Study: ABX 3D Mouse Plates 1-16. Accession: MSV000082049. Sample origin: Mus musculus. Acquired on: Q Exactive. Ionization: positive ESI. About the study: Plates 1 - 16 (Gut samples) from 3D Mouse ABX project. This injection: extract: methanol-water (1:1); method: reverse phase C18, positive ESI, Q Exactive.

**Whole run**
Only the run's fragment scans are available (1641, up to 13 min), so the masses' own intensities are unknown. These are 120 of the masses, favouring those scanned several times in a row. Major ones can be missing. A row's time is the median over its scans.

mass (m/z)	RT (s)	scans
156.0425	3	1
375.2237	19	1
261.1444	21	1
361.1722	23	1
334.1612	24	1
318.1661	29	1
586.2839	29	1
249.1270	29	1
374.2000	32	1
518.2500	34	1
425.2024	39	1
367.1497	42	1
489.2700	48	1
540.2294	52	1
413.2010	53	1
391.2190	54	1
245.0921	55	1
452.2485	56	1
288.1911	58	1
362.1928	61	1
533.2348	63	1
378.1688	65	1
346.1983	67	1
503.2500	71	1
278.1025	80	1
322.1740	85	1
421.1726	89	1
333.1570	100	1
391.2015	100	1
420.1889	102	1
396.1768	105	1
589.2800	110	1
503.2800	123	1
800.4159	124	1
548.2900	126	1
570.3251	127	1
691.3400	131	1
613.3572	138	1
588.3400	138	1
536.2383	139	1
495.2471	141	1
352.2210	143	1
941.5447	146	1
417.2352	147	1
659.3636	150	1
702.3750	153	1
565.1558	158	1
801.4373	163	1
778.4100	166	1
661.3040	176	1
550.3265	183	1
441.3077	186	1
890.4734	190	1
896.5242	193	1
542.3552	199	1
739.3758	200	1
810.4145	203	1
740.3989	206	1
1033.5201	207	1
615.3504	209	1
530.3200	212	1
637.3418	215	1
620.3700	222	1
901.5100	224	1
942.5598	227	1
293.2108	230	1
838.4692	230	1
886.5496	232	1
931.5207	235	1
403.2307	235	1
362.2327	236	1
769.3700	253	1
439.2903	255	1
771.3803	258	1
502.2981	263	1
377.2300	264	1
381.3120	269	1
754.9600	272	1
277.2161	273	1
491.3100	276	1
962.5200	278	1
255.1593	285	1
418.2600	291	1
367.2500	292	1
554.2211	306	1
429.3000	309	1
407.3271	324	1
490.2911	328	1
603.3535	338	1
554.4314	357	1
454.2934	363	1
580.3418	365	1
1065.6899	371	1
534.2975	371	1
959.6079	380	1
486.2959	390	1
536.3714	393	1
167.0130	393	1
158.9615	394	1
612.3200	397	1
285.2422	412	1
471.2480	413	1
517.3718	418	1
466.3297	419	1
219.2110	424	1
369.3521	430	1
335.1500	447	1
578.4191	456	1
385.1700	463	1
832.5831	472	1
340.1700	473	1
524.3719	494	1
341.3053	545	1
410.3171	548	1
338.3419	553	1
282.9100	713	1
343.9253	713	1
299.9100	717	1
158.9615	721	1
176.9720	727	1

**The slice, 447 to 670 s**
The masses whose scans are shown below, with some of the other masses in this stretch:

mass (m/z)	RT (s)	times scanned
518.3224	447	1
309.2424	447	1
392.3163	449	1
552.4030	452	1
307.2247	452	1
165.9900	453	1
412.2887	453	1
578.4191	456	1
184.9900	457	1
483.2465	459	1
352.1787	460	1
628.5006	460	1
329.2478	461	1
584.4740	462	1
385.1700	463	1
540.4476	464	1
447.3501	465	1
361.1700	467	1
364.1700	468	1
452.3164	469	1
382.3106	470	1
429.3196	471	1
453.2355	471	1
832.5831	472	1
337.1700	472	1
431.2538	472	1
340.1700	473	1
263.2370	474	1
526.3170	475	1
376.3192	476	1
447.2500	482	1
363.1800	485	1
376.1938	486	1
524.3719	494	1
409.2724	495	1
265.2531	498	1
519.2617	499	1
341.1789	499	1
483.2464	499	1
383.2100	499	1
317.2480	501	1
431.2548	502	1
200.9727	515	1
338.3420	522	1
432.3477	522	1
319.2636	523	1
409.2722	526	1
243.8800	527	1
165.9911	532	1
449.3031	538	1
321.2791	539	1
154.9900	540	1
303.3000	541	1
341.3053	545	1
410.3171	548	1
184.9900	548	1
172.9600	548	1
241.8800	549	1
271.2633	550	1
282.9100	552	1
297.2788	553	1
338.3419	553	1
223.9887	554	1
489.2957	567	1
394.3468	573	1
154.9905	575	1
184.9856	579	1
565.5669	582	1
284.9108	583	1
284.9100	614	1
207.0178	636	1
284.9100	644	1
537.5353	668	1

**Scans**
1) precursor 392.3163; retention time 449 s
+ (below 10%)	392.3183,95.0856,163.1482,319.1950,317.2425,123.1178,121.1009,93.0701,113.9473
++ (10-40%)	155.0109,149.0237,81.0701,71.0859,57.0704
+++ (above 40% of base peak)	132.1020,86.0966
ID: Ion C24H42NO3+, likely [M+H]+ of C24H41NO3; structure open. Likely class: Carboxylic acids and derivatives.
Fragment ions:
392.3183 = precursor
163.1482 = C12H19+
149.0237 = C8H5O3+
132.1020 = C6H14NO2+
123.1178 = C9H15+
121.1009 = C9H13+
95.0856 = C7H11+
93.0701 = C7H9+
86.0966 = C5H12N+
81.0701 = C6H9+
71.0859 = C5H11+
57.0704 = C4H9+

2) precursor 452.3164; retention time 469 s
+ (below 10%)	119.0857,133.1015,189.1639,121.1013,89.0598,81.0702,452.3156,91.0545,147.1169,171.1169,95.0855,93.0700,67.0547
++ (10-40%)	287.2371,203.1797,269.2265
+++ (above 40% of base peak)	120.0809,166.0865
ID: Ion C29H42NO3+, likely [M+H]+ of C29H41NO3; structure open. Likely class: Carboxylic acids and derivatives.
Fragment ions:
452.3156 = precursor
287.2371 = C20H31O+ (loss of C9H11NO2)
269.2265 = C20H29+ (loss of C9H13NO3)
203.1797 = C15H23+
189.1639 = C14H21+
171.1169 = C13H15+
166.0865 = C9H12NO2+
147.1169 = C11H15+
133.1015 = C10H13+
121.1013 = C9H13+
120.0809 = C8H10N+
119.0857 = C9H11+
95.0855 = C7H11+
93.0700 = C7H9+
91.0545 = C7H7+
81.0702 = C6H9+
67.0547 = C5H7+

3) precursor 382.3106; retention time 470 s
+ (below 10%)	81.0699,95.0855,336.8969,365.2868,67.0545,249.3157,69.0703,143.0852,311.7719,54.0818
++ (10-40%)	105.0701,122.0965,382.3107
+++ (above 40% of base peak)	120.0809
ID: Ion formula C26H40NO+; adduct and structure open.
Fragment ions:
382.3107 = precursor
143.0852 = C11H11+
122.0965 = C8H12N+
120.0809 = C8H10N+
105.0701 = C8H9+
95.0855 = C7H11+
81.0699 = C6H9+
69.0703 = C5H9+
67.0545 = C5H7+

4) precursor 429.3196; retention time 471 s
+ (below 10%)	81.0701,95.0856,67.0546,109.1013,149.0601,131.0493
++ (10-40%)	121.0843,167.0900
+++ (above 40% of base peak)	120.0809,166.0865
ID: Ion formula probably C27H42NO3+. What was isolated is the M+1 isotope of that ion.

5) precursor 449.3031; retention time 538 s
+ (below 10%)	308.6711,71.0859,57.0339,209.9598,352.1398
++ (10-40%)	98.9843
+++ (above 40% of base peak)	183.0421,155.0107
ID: Ranked ion formulas (unconfirmed): C23H46O6P+, score 0.76. If right, neutral C23H45O6P, [M+H]+. Under C23H46O6P+: assigned ions: 183.0421 C5H12O5P+, 155.0107 C3H8O5P+, 98.9843 H4O4P+.

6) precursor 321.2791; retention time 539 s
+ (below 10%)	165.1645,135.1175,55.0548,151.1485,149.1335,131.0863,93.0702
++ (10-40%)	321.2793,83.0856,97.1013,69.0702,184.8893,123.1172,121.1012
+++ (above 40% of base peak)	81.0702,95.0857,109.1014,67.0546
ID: A weak lead: FA 20:2;O methyl ester, C21H38O3, [M+H-H2O]+.
Fragment ions:
321.2793 = precursor
165.1645 = C12H21+ (loss of C9H16O2)
151.1485 = C11H19+ (loss of C10H18O2)
149.1335 = C11H17+ (loss of C10H20O2)
135.1175 = C10H15+ (loss of C11H22O2)
131.0863 = C10H11+
123.1172 = C9H15+ (loss of C12H22O2)
121.1012 = C9H13+
109.1014 = C8H13+
97.1013 = C7H13+
95.0857 = C7H11+
93.0702 = C7H9+
83.0856 = C6H11+
81.0702 = C6H9+
69.0702 = C5H9+
67.0546 = C5H7+
55.0548 = C4H7+

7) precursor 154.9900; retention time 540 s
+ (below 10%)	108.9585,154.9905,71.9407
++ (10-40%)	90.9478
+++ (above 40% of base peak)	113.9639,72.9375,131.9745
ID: Likely inorganic or metal-containing ion.

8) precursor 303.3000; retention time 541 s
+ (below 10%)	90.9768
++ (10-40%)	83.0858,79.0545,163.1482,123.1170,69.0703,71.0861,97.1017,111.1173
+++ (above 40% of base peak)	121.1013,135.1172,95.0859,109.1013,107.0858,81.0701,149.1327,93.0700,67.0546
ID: Ranked ion formulas (unconfirmed): C17H39N2O2+, score 0.15. Low-mass fragments fit 97.1017 C7H13+, 95.0859 C7H11+, 93.0700 C7H9+, 83.0858 C6H11+, 81.0701 C6H9+, 79.0545 C6H7+, 71.0861 C5H11+, 69.0703 C5H9+, 67.0546 C5H7+.

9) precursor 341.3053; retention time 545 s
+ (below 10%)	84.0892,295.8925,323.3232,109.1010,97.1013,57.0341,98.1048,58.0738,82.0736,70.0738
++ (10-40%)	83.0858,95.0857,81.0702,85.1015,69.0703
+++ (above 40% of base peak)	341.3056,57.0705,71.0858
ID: Probably MG 18:0, C21H42O4, as [M+H-H2O]+.
Fragment ions:
341.3056 = precursor
109.1010 = C8H13+
97.1013 = C7H13+
95.0857 = C7H11+
85.1015 = C6H13+
83.0858 = C6H11+
81.0702 = C6H9+
71.0858 = C5H11+
69.0703 = C5H9+
57.0705 = C4H9+
57.0341 = C3H5O+

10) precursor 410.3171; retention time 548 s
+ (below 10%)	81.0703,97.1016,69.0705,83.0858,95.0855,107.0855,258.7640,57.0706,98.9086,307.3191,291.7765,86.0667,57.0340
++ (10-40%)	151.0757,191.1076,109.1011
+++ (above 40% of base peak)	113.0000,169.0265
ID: Low-mass fragments fit 109.1011 C8H13+, 107.0855 C8H11+, 97.1016 C7H13+, 95.0855 C7H11+, 83.0858 C6H11+, 81.0703 C6H9+, 69.0705 C5H9+, 57.0706 C4H9+, 57.0340 C3H5O+.

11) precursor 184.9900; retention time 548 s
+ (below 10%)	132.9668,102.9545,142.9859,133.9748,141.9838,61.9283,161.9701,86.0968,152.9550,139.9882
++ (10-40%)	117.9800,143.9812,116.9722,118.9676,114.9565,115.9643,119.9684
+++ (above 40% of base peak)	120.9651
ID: Likely inorganic or metal-containing ion.

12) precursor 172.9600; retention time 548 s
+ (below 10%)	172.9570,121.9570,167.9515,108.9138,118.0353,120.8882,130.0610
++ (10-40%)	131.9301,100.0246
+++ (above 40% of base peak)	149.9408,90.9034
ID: Likely inorganic or metal-containing ion.

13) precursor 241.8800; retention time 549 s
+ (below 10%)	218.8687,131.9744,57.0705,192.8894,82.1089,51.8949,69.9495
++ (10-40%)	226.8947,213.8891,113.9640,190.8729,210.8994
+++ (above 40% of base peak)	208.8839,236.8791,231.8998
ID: Likely inorganic or metal-containing ion.

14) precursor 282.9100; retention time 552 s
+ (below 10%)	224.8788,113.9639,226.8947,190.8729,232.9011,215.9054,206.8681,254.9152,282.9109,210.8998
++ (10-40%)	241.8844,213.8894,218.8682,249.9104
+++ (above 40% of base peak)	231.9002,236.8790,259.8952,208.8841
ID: Likely inorganic or metal-containing ion.

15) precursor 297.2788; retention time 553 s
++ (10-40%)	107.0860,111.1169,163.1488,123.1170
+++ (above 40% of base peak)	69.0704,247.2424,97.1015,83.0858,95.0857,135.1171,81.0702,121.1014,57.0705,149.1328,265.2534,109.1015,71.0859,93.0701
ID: A weak lead: FA 18:1 methyl ester, C19H36O2, [M+H]+.
Fragment ions:
265.2534 = C18H33O+ (loss of CH4O)
247.2424 = C18H31+
163.1488 = C12H19+
149.1328 = C11H17+
135.1171 = C10H15+
123.1170 = C9H15+ (loss of C10H22O2)
121.1014 = C9H13+
111.1169 = C8H15+ (loss of C11H22O2)
109.1015 = C8H13+ (loss of C11H24O2)
107.0860 = C8H11+
97.1015 = C7H13+
95.0857 = C7H11+
93.0701 = C7H9+
83.0858 = C6H11+
81.0702 = C6H9+
71.0859 = C5H11+
69.0704 = C5H9+
57.0705 = C4H9+

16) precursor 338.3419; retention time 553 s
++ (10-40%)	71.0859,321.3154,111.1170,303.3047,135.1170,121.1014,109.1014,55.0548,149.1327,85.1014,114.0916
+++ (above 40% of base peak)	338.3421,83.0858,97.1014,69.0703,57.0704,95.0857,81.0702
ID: Ion C22H44NO+, likely [M+H]+ of C22H43NO; structure open. Likely class: Fatty Acyls.
Fragment ions:
338.3421 = precursor
321.3154 = C22H41O+ (loss of NH3)
303.3047 = C22H39+ (loss of H2O + NH3)
149.1327 = C11H17+
135.1170 = C10H15+
121.1014 = C9H13+
114.0916 = C6H12NO+
111.1170 = C8H15+
109.1014 = C8H13+
97.1014 = C7H13+
95.0857 = C7H11+
85.1014 = C6H13+
83.0858 = C6H11+
81.0702 = C6H9+
71.0859 = C5H11+
69.0703 = C5H9+
57.0704 = C4H9+
55.0548 = C4H7+

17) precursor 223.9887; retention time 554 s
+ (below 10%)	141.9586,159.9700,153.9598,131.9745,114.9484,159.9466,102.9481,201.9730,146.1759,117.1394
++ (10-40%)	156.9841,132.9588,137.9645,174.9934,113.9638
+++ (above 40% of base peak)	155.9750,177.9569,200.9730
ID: Likely inorganic or metal-containing ion.

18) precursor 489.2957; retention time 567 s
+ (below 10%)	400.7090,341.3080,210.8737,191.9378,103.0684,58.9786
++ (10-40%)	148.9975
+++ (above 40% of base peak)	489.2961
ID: Ion formula C23H47NaO7P+; adduct and structure open. This scan alone may not settle the call.

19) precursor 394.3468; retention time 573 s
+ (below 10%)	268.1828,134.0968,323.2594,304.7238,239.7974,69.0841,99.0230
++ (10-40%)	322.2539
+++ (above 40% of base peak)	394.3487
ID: Tentatively DODPA, CC(C)(C)CC(C)(C)c1ccc(Nc2ccc(C(C)(C)CC(C)(C)C)cc2)cc1 (C28H43N, [M+H]+). Likely class: Benzene and substituted derivatives. This scan alone may not settle the call.
Fragment ions:
394.3487 = precursor
322.2539 = C23H32N+ (loss of C5H12)
134.0968 = C9H12N+
Candidates for C28H43N [M+H]+, with the chance of each:
DODPA, CC(C)(C)CC(C)(C)c1ccc(Nc2ccc(C(C)(C)CC(C)(C)C)cc2)cc1 63%
CCCCCC(C)(C)c1ccc(Nc2ccc(C(C)(C)CCCCC)cc2)cc1 4%
CCC(C)(C)C(C)(C)c1ccc(Nc2ccc(C(C)(C)C(C)(C)CC)cc2)cc1 3%
none of these 30%

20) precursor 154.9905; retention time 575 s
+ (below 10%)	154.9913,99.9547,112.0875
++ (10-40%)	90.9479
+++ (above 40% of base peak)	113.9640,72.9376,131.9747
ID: Likely inorganic or metal-containing ion.

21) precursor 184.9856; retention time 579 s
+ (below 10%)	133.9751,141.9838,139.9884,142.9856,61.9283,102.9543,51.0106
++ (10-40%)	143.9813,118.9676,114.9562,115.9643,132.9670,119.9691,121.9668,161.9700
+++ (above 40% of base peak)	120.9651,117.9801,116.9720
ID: Likely inorganic or metal-containing ion. This scan alone may not settle the call.

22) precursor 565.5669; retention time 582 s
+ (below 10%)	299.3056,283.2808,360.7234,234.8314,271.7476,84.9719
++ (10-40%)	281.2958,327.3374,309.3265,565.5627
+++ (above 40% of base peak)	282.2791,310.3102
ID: Likely N-[2-(hexadecanoylamino)ethyl]octadecanamide, CCCCCCCCCCCCCCCCCC(=O)NCCNC(=O)CCCCCCCCCCCCCCC or a close isomer (C36H72N2O2, [M+H]+).
Fragment ions:
565.5627 = precursor
327.3374 = C20H43N2O+
310.3102 = C20H40NO+
309.3265 = C20H41N2+
299.3056 = C18H39N2O+
282.2791 = C18H36NO+
281.2958 = C18H37N2+

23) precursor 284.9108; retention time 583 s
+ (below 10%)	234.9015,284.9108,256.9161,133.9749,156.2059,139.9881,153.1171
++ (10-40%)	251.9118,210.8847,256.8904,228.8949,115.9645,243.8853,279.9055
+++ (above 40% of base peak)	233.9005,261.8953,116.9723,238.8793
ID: Likely inorganic or metal-containing ion.

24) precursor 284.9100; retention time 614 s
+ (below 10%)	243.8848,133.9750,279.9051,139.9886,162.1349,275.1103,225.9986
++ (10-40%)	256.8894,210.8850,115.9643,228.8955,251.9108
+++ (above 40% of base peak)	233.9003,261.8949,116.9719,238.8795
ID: Likely inorganic or metal-containing ion.

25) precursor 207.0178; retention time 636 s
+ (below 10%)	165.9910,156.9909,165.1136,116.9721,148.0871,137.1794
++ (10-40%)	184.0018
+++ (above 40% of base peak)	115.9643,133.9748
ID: Likely inorganic or metal-containing ion. This scan alone may not settle the call.

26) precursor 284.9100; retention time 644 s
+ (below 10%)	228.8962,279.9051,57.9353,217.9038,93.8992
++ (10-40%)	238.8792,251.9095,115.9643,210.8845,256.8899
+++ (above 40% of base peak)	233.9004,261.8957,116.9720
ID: Likely inorganic or metal-containing ion.

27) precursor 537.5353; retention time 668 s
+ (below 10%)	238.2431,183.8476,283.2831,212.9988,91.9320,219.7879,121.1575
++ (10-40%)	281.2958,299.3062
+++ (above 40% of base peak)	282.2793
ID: [M+H]+ of C34H68N2O2; a weak lead is N-[2-(hexadecanoylamino)ethyl]hexadecanamide, CCCCCCCCCCCCCCCC(=O)NCCNC(=O)CCCCCCCCCCCCCCC or something close to it. Likely class: Fatty Acyls.
Fragment ions:
299.3062 = C18H39N2O+
282.2793 = C18H36NO+
281.2958 = C18H37N2+

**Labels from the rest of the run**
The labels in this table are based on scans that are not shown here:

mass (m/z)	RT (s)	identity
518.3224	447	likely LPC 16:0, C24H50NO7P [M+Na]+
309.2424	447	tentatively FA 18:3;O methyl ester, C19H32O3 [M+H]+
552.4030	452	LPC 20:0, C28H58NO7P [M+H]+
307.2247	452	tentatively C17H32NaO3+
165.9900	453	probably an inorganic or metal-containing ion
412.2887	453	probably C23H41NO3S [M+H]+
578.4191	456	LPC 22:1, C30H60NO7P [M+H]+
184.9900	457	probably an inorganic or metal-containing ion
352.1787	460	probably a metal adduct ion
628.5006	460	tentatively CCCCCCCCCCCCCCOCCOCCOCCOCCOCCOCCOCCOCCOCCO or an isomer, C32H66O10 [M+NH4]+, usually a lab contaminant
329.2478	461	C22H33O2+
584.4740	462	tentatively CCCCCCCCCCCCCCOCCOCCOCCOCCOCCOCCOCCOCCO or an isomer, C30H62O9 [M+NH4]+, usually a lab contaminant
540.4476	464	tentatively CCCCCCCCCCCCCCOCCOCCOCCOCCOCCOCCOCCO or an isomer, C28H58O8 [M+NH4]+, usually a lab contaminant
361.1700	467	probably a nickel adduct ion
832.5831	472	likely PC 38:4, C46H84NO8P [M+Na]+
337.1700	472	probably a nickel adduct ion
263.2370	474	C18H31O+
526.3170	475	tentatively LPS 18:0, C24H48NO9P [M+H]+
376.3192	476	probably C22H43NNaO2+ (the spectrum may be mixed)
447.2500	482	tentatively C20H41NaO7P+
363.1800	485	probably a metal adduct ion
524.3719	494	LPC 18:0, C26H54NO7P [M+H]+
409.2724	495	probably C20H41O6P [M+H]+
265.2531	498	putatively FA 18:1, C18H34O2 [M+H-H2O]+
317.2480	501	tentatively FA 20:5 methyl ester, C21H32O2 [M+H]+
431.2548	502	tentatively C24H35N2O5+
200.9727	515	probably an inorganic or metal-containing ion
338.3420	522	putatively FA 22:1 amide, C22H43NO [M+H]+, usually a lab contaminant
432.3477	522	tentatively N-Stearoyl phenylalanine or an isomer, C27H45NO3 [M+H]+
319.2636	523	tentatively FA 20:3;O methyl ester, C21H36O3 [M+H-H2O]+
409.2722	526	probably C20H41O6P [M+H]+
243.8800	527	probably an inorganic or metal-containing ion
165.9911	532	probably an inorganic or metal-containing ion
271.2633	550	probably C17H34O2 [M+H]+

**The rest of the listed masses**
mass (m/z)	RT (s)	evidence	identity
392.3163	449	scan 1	probably C24H41NO3 [M+H]+
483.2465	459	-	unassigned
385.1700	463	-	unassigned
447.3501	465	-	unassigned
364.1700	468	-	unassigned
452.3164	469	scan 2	probably C29H41NO3 [M+H]+
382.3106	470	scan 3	C26H40NO+
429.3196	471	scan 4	perhaps an isotope peak of C27H42NO3+
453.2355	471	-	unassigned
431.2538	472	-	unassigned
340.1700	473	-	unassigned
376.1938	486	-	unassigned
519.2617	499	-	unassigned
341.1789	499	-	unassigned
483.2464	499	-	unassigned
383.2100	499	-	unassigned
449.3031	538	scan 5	unassigned
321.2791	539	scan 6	tentatively FA 20:2;O methyl ester, C21H38O3 [M+H-H2O]+
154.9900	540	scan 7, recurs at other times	probably an inorganic or metal-containing ion (perhaps background, or a peak's tail)
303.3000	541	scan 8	unassigned
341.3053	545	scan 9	likely MG 18:0, C21H42O4 [M+H-H2O]+
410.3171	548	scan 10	unassigned
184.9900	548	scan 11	probably an inorganic or metal-containing ion
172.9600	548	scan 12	probably an inorganic or metal-containing ion
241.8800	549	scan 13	probably an inorganic or metal-containing ion
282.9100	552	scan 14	probably an inorganic or metal-containing ion
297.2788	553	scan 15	tentatively FA 18:1 methyl ester, C19H36O2 [M+H]+
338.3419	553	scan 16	probably C22H43NO [M+H]+
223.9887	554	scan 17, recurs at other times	probably an inorganic or metal-containing ion (perhaps background, or a peak's tail)
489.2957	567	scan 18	probably C23H47NaO7P+
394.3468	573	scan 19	tentatively DODPA, C28H43N [M+H]+, usually a lab contaminant
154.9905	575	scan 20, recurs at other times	probably an inorganic or metal-containing ion (perhaps background, or a peak's tail)
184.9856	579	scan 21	probably an inorganic or metal-containing ion
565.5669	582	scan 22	likely N-[2-(hexadecanoylamino)ethyl]octadecanamide or an isomer, C36H72N2O2 [M+H]+, usually a lab contaminant
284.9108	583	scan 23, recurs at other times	probably an inorganic or metal-containing ion (perhaps background, or a peak's tail)
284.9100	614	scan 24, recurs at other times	probably an inorganic or metal-containing ion (perhaps background, or a peak's tail)
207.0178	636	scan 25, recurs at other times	probably an inorganic or metal-containing ion (perhaps background, or a peak's tail)
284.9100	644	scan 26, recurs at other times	probably an inorganic or metal-containing ion (perhaps background, or a peak's tail)
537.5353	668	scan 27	tentatively N-[2-(hexadecanoylamino)ethyl]hexadecanamide or an isomer, C34H68N2O2 [M+H]+, usually a lab contaminant